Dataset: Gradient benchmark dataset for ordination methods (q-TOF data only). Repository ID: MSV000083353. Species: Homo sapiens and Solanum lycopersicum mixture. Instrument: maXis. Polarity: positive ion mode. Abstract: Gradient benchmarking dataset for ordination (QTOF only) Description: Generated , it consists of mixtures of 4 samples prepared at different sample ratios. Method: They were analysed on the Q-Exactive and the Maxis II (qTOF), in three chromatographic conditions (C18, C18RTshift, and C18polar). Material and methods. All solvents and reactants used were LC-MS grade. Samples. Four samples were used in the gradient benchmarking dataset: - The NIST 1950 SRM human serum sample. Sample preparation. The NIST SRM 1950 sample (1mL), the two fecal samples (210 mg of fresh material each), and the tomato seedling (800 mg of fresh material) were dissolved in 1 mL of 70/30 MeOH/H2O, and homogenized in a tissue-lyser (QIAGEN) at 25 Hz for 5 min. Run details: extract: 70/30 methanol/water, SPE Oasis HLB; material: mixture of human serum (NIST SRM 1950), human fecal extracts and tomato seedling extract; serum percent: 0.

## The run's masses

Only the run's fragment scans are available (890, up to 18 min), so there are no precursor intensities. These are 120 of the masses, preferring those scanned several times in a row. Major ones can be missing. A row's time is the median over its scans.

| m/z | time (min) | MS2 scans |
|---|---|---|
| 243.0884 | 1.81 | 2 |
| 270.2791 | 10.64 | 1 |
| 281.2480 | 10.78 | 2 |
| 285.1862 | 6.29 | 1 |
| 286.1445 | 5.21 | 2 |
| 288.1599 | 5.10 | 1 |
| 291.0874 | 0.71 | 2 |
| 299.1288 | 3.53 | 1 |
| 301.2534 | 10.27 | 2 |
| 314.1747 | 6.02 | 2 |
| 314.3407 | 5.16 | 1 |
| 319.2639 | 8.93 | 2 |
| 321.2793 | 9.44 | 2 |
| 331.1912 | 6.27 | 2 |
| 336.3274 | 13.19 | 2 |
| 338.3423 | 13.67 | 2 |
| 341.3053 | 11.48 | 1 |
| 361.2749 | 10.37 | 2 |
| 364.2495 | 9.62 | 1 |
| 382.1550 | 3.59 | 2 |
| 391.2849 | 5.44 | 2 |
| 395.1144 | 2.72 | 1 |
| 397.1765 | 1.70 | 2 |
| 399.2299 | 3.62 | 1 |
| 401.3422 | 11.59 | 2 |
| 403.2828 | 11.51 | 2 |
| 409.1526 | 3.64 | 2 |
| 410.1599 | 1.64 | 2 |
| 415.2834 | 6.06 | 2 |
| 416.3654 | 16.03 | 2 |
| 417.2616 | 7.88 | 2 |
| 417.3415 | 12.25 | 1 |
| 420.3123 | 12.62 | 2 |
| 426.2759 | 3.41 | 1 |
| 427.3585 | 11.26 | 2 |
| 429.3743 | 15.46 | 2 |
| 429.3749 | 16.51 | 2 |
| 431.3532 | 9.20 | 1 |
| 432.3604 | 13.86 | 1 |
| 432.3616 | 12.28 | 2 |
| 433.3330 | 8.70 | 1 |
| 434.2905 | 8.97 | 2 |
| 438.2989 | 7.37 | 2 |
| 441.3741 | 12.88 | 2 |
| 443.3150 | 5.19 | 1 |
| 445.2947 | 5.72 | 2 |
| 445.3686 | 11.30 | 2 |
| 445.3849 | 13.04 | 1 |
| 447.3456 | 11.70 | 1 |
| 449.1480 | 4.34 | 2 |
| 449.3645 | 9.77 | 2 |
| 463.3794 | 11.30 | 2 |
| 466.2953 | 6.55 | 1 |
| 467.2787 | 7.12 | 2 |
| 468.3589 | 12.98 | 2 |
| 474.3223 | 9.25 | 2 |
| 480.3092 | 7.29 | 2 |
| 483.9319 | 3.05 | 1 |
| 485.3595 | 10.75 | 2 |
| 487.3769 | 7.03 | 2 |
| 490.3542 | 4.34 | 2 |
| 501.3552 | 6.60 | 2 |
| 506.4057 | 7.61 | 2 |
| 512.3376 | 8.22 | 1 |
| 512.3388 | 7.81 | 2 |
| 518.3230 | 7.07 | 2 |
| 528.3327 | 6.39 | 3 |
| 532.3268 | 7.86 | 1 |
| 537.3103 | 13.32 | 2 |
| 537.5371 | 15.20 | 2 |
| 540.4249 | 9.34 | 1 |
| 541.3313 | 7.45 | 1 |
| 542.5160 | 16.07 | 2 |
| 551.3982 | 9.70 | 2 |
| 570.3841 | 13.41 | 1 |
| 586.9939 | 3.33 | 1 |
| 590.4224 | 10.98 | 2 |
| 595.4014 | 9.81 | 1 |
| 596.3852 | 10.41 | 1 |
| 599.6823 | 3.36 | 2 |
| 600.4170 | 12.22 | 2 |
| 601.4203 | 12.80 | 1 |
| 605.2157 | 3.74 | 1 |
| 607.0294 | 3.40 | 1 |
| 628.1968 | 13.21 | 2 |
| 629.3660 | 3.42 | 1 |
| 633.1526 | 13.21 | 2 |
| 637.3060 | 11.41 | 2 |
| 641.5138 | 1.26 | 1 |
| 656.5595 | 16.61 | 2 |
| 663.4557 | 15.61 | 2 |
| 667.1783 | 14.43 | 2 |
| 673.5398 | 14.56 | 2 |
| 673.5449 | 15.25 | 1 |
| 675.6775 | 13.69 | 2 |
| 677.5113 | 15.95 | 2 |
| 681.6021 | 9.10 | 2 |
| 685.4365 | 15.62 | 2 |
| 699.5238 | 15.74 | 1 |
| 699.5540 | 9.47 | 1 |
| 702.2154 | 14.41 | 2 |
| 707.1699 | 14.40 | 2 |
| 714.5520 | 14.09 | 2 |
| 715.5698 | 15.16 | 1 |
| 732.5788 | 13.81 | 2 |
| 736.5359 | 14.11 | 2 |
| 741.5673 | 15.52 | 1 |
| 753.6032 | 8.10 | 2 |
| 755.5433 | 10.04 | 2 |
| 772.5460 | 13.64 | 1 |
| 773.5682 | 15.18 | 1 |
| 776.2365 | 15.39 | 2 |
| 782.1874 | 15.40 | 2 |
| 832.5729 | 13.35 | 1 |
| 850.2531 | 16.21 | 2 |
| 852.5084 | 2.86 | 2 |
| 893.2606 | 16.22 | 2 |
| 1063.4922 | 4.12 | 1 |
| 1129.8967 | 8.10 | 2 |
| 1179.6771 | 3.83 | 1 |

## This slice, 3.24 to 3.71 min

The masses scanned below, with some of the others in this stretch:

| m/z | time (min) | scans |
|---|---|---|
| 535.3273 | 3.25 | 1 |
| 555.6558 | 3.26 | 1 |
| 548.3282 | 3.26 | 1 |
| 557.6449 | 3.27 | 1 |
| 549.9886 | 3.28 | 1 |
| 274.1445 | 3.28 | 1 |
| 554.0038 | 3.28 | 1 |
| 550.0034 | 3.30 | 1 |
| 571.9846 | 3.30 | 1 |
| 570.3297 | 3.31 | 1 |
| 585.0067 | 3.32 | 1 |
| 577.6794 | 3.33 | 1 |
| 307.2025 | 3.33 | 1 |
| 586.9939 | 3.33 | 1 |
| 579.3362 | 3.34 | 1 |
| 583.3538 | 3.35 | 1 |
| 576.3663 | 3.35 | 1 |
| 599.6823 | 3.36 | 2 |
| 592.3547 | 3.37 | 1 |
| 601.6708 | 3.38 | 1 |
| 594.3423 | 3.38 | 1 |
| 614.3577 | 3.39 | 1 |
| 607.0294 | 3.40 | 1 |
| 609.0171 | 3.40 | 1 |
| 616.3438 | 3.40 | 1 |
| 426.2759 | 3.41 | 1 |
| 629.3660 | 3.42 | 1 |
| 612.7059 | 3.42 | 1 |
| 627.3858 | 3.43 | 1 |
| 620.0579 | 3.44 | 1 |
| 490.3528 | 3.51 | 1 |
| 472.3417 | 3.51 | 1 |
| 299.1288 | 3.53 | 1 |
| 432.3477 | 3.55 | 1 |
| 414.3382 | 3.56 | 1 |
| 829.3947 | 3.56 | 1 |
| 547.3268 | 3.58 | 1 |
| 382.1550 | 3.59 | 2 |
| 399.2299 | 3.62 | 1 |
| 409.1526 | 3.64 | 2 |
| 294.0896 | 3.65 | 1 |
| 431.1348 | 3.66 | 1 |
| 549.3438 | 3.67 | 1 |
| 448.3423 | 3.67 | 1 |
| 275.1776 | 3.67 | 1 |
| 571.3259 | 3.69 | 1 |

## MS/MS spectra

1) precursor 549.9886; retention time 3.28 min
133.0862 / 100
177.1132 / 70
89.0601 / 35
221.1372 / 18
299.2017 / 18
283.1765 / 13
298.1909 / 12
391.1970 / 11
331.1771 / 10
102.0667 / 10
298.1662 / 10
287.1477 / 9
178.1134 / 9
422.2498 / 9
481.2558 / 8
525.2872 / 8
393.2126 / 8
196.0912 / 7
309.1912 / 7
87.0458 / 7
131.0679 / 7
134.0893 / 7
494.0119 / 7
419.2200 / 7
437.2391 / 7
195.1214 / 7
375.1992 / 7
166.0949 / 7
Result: Small ions: 133.0862 C6H13O3+, 89.0601 C4H9O2+. Often a marker: 133.0862 (polyethylene glycol unit), 89.0601 (polyethylene glycol unit); isomers are possible. No confident formula. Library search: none.

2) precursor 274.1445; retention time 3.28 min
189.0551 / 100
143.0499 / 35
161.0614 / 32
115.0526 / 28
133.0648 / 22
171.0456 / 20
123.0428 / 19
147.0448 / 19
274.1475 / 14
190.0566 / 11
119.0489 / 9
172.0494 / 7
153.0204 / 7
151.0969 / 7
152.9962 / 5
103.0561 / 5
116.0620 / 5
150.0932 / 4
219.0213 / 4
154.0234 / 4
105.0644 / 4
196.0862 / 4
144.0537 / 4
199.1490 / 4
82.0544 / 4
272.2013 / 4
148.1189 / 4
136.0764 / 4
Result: Ion formula probably C16H20NO3+. A better scan would help confirm this. (p = 0.78).
Peak assignments: 119.0489: C8H7O+ | 133.0648: C9H9O+ | 143.0499: C10H7O+ | 147.0448: C9H7O2+ | 189.0551: C11H9O3+ (C5H11N lost)

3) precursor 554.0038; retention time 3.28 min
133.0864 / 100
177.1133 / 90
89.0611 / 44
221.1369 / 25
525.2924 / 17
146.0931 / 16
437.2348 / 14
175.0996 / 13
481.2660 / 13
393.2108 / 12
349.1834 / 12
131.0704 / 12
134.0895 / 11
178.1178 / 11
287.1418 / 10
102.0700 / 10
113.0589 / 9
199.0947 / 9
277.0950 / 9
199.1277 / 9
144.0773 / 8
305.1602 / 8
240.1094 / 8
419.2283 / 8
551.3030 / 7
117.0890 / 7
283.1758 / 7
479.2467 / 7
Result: Small ions: 133.0864 C6H13O3+, 131.0704 C6H11O3+. Often a marker: 133.0864 (polyethylene glycol unit); isomers are possible. No confident formula. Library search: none.

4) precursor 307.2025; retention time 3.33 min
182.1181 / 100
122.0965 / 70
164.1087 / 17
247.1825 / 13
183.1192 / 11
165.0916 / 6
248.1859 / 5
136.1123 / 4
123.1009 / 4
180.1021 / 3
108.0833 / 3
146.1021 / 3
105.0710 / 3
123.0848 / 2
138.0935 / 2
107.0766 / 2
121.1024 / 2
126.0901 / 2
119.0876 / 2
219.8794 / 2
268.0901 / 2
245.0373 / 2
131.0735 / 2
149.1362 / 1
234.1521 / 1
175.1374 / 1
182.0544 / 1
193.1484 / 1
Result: Small ions: 122.0965 C8H12N+. Tentative formulas, best first: C17H27N2O3+ 0.35. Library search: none.

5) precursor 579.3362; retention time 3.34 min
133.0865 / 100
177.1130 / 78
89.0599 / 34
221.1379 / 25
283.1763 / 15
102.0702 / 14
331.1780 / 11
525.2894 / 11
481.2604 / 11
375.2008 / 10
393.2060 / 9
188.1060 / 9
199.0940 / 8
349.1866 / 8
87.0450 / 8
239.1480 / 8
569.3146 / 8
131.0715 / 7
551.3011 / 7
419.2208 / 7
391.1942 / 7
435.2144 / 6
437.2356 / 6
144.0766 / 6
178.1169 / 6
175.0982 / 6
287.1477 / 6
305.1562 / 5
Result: Small ions: 144.0766 C5H10N3O2+, 133.0865 C6H13O3+, 89.0599 C4H9O2+. Often a marker: 133.0865 (polyethylene glycol unit), 89.0599 (polyethylene glycol unit); isomers are possible. No confident formula. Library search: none.

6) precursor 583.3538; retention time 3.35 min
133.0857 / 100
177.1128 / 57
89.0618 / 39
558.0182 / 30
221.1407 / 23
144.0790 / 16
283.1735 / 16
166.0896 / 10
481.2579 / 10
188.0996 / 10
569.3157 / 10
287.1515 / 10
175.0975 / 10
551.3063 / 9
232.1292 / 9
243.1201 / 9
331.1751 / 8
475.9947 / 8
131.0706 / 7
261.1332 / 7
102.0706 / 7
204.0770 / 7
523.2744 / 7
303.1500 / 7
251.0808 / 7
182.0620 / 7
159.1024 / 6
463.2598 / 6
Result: Small ions: 159.1024 C8H15O3+, 131.0706 C6H11O3+. No confident formula. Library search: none.

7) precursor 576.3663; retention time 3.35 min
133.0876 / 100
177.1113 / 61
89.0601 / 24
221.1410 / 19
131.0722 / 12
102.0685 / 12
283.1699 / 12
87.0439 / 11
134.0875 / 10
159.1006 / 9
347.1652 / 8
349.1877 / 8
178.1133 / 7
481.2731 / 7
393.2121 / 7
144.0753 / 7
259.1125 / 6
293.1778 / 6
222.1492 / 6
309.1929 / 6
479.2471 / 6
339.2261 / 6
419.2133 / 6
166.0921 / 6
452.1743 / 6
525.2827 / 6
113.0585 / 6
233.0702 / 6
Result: Small ions: 89.0601 C4H9O2+, 87.0439 C4H7O2+. Often a marker: 89.0601 (polyethylene glycol unit); isomers are possible. No confident formula. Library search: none.

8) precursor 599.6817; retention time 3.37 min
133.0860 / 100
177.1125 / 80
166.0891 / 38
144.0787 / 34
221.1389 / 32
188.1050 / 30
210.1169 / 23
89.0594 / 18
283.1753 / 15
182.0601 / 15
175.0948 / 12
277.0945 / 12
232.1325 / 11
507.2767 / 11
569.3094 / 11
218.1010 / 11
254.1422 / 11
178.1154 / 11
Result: Small ions: 133.0860 C6H13O3+, 89.0594 C4H9O2+. Often a marker: 133.0860 (polyethylene glycol unit), 89.0594 (polyethylene glycol unit); isomers are possible. No confident formula. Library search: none.

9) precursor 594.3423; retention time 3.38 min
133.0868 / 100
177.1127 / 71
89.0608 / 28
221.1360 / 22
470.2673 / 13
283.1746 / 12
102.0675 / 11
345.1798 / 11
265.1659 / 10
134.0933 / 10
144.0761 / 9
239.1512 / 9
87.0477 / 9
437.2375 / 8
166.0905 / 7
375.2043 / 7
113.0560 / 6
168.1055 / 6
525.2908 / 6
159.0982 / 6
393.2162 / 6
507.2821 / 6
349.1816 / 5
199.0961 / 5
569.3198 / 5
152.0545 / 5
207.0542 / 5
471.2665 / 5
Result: Small ions: 144.0761 C5H10N3O2+, 133.0868 C6H13O3+. Often a marker: 133.0868 (polyethylene glycol unit); isomers are possible. No confident formula. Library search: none.

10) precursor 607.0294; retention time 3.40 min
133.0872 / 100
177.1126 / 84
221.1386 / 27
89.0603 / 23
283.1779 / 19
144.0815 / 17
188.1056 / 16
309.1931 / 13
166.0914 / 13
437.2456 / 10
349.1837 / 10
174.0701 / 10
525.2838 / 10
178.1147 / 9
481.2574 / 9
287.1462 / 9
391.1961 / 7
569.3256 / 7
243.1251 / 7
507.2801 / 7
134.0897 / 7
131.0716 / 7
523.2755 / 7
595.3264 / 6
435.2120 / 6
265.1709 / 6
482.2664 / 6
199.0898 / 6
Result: Small ions: 144.0815 C10H10N+, 89.0603 C4H9O2+. Often a marker: 89.0603 (polyethylene glycol unit); isomers are possible. No confident formula. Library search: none.

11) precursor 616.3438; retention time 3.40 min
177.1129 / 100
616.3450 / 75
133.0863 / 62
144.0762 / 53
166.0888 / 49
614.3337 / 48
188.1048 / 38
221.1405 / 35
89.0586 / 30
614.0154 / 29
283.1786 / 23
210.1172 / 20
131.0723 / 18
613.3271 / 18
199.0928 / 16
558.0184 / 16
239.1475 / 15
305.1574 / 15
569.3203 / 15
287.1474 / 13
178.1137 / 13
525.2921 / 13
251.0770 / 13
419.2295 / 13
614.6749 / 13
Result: Small ions: 144.0762 C5H10N3O2+, 133.0863 C6H13O3+. Often a marker: 133.0863 (polyethylene glycol unit); isomers are possible. No confident formula. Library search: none.

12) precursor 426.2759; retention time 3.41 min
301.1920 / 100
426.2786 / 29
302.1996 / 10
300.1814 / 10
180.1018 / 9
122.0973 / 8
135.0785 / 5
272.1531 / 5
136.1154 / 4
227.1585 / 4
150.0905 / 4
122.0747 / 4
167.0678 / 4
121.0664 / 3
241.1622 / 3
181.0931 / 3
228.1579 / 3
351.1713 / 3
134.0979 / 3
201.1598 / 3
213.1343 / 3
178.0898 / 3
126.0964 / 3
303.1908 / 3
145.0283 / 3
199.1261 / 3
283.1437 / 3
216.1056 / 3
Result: Ion formula probably C25H36N3O3+. (p = 0.77).
Peak assignments: 122.0973: C8H12N+ | 180.1018: C10H14NO2+ | 301.1920: C18H25N2O2+ | 302.1996: C18H26N2O2+• | 426.2786: C25H36N3O3+ (precursor)

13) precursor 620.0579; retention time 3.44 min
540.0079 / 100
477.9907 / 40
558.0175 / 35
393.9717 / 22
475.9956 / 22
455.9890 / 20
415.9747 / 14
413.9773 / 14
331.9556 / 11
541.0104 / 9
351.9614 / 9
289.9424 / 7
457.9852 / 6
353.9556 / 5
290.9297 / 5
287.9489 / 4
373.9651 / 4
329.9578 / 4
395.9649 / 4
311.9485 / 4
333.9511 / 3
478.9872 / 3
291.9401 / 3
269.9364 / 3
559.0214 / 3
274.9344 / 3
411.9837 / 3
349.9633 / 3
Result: Reads as inorganic or metal-containing ion. (p = 0.80)

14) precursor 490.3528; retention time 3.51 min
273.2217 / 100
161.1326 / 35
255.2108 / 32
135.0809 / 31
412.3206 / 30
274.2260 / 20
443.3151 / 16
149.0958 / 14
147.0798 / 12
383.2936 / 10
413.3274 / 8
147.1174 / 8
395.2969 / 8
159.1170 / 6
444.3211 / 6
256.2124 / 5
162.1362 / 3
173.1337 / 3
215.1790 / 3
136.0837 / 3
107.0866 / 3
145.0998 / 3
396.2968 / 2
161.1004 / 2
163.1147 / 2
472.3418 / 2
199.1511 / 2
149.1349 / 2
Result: Likely formula C29H47NO5 ([M+H]+, ion C29H48NO5+). (p = 0.95). Class: Steroids and steroid derivatives.
Structure candidates for C29H47NO5 [M+H]+, most likely first: 10% CC(=O)OC1CC(CO)CNC12OC1CC3C4CCC5CC(O)CCC5(C)C4CCC3(C)C1C2C (in silico) | 90% not listed
Peak assignments: 135.0809: C9H11O+ | 147.0798: C10H11O+ | 147.1174: C11H15+ | 149.0958: C10H13O+ | 159.1170: C12H15+ | 161.1326: C12H17+ | 255.2108: C19H27+ | 273.2217: C19H29O+ | 383.2936: C26H39O2+ | 395.2969: C27H39O2+ | 412.3206: C27H42NO2+ (C2H6O3 lost) | 413.3274: C24H45O5+ (C5H3N lost) | 443.3151: C28H43O4+ (CH5NO lost)

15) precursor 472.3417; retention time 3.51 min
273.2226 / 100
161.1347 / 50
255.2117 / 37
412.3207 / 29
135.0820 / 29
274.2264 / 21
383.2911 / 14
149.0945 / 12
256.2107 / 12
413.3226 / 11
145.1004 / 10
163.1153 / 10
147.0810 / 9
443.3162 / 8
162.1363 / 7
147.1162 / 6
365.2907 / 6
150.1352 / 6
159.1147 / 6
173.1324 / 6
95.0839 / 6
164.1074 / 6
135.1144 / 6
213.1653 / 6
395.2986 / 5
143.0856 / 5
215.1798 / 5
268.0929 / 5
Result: Elutes with scan 14, and together they fit one molecule, C29H47NO5, as [M+H]+ there and [M+H-H2O]+ here. So this ion is probably C29H46NO4+.
Peak assignments: 143.0856: C11H11+ | 145.1004: C11H13+ | 147.0810: C10H11O+ | 147.1162: C11H15+ | 164.1074: C10H14NO+ | 173.1324: C13H17+ | 215.1798: C16H23+ | 255.2117: C19H27+ | 273.2226: C19H29O+ | 412.3207: C27H42NO2+ (C2H4O2 lost) | 443.3162: C28H43O4+ (CH3N lost)

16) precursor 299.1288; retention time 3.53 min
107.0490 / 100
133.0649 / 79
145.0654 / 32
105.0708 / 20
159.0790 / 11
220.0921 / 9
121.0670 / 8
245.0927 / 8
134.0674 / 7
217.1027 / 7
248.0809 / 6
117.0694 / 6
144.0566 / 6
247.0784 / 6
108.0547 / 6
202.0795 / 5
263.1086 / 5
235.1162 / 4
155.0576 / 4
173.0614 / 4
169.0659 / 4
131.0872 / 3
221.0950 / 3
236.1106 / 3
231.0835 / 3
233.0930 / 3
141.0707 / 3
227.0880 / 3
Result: Composition C18H19O4+; not identified further. A better scan would help confirm this. (p = 0.97).
Structure candidates for C18H18O4 [M+H]+, most likely first: 24% Enterolactone, O=C1OCC(Cc2cccc(O)c2)C1Cc1cccc(O)c1 | 7% 3,4-bis[(4-hydroxyphenyl)methyl]oxolan-2-one, O=C1OCC(Cc2ccc(O)cc2)C1Cc1ccc(O)cc1 | 69% not listed
Peak assignments: 105.0708: C8H9+ | 107.0490: C7H7O+ | 117.0694: C9H9+ | 133.0649: C9H9O+ | 145.0654: C10H9O+

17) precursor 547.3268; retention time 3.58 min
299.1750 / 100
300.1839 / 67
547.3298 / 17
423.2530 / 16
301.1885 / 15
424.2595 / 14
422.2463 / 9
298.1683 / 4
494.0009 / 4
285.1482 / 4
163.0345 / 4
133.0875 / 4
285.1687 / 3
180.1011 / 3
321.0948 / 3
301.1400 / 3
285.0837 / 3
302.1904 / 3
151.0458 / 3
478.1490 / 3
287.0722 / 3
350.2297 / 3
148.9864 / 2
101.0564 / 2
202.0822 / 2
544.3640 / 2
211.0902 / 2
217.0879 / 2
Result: Likely formula C32H42N4O4 ([M+H]+, ion C32H43N4O4+). (p = 0.77).
Peak assignments: 285.1482: C18H21O3+ | 299.1750: C18H23N2O2+ | 300.1839: C18H24N2O2+• | 423.2530: C27H35O4+ | 424.2595: C25H34N3O3+ | 547.3298: C32H43N4O4+ (precursor)

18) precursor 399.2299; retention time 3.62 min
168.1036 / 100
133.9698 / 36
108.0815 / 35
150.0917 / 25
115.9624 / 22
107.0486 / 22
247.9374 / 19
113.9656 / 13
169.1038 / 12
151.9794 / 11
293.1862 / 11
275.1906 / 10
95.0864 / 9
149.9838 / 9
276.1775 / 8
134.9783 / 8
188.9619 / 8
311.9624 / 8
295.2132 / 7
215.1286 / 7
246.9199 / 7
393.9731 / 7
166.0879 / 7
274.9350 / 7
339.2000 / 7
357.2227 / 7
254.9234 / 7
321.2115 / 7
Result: Ion formula probably C23H31N2O4+. A better scan would help confirm this. Much of the strong signal is not assigned to this ion.

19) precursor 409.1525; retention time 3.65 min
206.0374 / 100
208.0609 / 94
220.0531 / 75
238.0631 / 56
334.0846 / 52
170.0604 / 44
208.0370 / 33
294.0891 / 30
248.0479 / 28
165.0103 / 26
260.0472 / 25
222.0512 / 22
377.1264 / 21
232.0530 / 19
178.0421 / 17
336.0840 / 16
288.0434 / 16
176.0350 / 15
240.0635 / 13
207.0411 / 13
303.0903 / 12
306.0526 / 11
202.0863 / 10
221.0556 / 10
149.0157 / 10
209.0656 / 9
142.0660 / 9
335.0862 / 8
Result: Best structure, with high confidence: amlodipine, CCOC(=O)C1=C(COCCN)NC(C)=C(C(=O)OC)C1c1ccccc1Cl (C20H25ClN2O5, [M+H]+). (p = 0.97).
Structure candidates for C20H25ClN2O5 [M+H]+, most likely first: 97% amlodipine, CCOC(=O)C1=C(COCCN)NC(C)=C(C(=O)OC)C1c1ccccc1Cl | 3% not listed
Peak assignments: 142.0660: C10H8N+ | 149.0157: C9H6Cl+ | 165.0103: C9H6ClO+ | 170.0604: C11H8NO+ | 176.0350: C9H6NO3+ | 178.0421: C10H9ClN+ | 202.0863: C12H12NO2+ | 206.0374: C11H9ClNO+ | 208.0370: C7H11ClNO4+ | 208.0609: C10H10NO4+ | 220.0531: C12H11ClNO+ | 232.0530: C13H11ClNO+ | 238.0631: C12H13ClNO2+ | 240.0635: C8H15ClNO5+ | 248.0479: C13H11ClNO2+ | 260.0472: C14H11ClNO2+ | 294.0891: C15H17ClNO3+ | 303.0903: C16H16ClN2O2+ | 306.0526: C15H13ClNO4+ | 334.0846: C17H17ClNO4+ (C3H9NO lost) | 377.1264: C19H22ClN2O4+ (CH4O lost)

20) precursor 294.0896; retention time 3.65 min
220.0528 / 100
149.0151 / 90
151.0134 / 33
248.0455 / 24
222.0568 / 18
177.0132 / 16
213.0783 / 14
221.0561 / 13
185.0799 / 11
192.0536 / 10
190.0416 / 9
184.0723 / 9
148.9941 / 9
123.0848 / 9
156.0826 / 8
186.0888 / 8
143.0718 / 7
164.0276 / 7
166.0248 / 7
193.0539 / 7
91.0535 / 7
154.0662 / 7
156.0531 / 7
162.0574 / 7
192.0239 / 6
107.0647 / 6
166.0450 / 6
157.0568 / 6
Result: Small ions: 166.0248 C6H4N3O3+, 91.0535 C7H7+. No confident formula. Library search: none.

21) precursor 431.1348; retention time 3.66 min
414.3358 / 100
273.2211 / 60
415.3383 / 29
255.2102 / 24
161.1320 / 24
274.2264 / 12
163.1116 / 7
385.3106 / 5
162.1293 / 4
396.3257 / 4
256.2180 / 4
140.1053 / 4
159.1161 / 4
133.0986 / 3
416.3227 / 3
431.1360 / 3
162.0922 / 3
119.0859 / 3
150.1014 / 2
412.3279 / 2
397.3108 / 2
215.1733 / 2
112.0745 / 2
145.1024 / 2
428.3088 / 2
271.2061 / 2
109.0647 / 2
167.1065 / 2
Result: Appears at about the same time as scan 19, and together they fit one molecule, C20H25ClN2O5, as [M+H]+ there and [M+Na]+ here. That would make the ion C20H25ClN2NaO5+.

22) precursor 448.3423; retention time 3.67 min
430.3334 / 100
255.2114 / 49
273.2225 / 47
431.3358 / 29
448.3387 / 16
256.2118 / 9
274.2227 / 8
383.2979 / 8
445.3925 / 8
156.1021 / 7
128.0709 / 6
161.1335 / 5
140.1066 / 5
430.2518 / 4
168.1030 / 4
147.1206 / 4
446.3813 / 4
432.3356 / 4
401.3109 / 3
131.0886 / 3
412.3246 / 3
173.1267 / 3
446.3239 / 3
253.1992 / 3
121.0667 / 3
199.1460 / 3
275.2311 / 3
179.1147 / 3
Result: Composition C27H46NO4+; not identified further. (p = 1.00).
Peak assignments: 128.0709: C6H10NO2+ | 140.1066: C8H14NO+ | 156.1021: C8H14NO2+ | 161.1335: C12H17+ | 168.1030: C9H14NO2+ | 255.2114: C19H27+ | 273.2225: C19H29O+ | 430.3334: C27H44NO3+ (H2O lost) | 448.3387: C27H46NO4+ (precursor)

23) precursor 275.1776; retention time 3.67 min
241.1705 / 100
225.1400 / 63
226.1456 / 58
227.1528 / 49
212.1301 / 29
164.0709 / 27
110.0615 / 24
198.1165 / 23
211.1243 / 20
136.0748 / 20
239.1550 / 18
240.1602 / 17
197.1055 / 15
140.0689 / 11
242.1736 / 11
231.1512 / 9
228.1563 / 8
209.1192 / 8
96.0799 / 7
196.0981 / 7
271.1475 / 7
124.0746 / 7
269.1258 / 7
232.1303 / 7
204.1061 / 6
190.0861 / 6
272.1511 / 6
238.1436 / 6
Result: Reads as calcium adduct ion (CaC13H28N2Na+). (p = 0.65)

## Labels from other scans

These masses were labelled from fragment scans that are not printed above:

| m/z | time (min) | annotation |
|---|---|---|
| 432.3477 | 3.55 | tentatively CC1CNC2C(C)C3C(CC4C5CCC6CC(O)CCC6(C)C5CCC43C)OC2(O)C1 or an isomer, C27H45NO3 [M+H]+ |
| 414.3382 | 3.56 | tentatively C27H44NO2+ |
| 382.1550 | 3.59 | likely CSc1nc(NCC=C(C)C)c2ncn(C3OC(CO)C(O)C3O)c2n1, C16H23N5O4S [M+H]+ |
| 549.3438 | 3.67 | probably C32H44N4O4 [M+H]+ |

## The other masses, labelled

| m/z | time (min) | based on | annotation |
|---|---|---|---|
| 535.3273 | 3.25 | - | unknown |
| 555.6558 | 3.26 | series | likely a PEG-type polymer or detergent, in a series with steps of C2H4O |
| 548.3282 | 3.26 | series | likely a PEG-type polymer or detergent, in a series with steps of C2H4O |
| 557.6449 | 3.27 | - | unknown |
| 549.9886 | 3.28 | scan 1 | unknown |
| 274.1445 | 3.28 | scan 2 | tentatively C16H20NO3+ |
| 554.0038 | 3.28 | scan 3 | unknown |
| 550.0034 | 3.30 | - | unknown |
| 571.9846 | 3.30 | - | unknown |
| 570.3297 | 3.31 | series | likely a PEG-type polymer or detergent, in a series with steps of C2H4O |
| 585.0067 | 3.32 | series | likely a PEG-type polymer or detergent, in a series with steps of C2H4O |
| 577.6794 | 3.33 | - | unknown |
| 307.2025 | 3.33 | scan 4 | unknown |
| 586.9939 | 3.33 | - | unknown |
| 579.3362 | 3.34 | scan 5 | unknown |
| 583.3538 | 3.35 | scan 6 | unknown |
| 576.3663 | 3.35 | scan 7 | unknown |
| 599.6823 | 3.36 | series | likely a PEG-type polymer or detergent, in a series with steps of C2H4O |
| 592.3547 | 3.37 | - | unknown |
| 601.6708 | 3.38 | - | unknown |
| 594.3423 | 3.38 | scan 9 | unknown |
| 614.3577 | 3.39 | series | likely a PEG-type polymer or detergent, in a series with steps of C2H4O |
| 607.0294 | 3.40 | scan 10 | unknown |
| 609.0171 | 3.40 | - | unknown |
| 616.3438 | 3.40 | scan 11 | unknown |
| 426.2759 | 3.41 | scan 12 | tentatively C25H36N3O3+ |
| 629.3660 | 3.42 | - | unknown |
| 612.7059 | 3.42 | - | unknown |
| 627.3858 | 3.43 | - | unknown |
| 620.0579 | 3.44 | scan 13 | probably an inorganic or metal-containing ion |
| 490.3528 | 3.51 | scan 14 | probably C29H47NO5 [M+H]+ |
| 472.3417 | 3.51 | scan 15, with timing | probably [M+H-H2O]+ of the molecule that gives 490.3528 (C29H47NO5) |
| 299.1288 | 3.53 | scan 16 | probably C18H19O4+ |
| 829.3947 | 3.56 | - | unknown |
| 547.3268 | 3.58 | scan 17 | probably C32H42N4O4 [M+H]+ |
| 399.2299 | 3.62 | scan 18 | tentatively C23H31N2O4+ (the spectrum may be mixed) |
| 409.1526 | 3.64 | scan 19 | amlodipine, C20H25ClN2O5 [M+H]+ |
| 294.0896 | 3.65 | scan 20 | unknown |
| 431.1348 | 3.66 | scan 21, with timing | probably [M+Na]+ of the molecule that gives 409.1526 (amlodipine) |
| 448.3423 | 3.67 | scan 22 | C27H46NO4+ |
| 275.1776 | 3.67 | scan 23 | probably a calcium adduct ion |
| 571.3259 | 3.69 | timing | probably [M+Na]+ of the molecule that gives 549.3438 (C32H44N4O4) |

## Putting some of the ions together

- At 3.51 min, 2 masses probably come from one molecule, C29H47NO5: 490.3528 [M+H]+ and 472.3417 [M+H-H2O]+.
- At 3.64 min, 2 masses probably come from one molecule, amlodipine (C20H25ClN2O5): 409.1526 [M+H]+ and 431.1348 [M+Na]+.
- At 3.67 min, 2 masses probably come from one molecule, C32H44N4O4: 549.3438 [M+H]+ and 571.3259 [M+Na]+.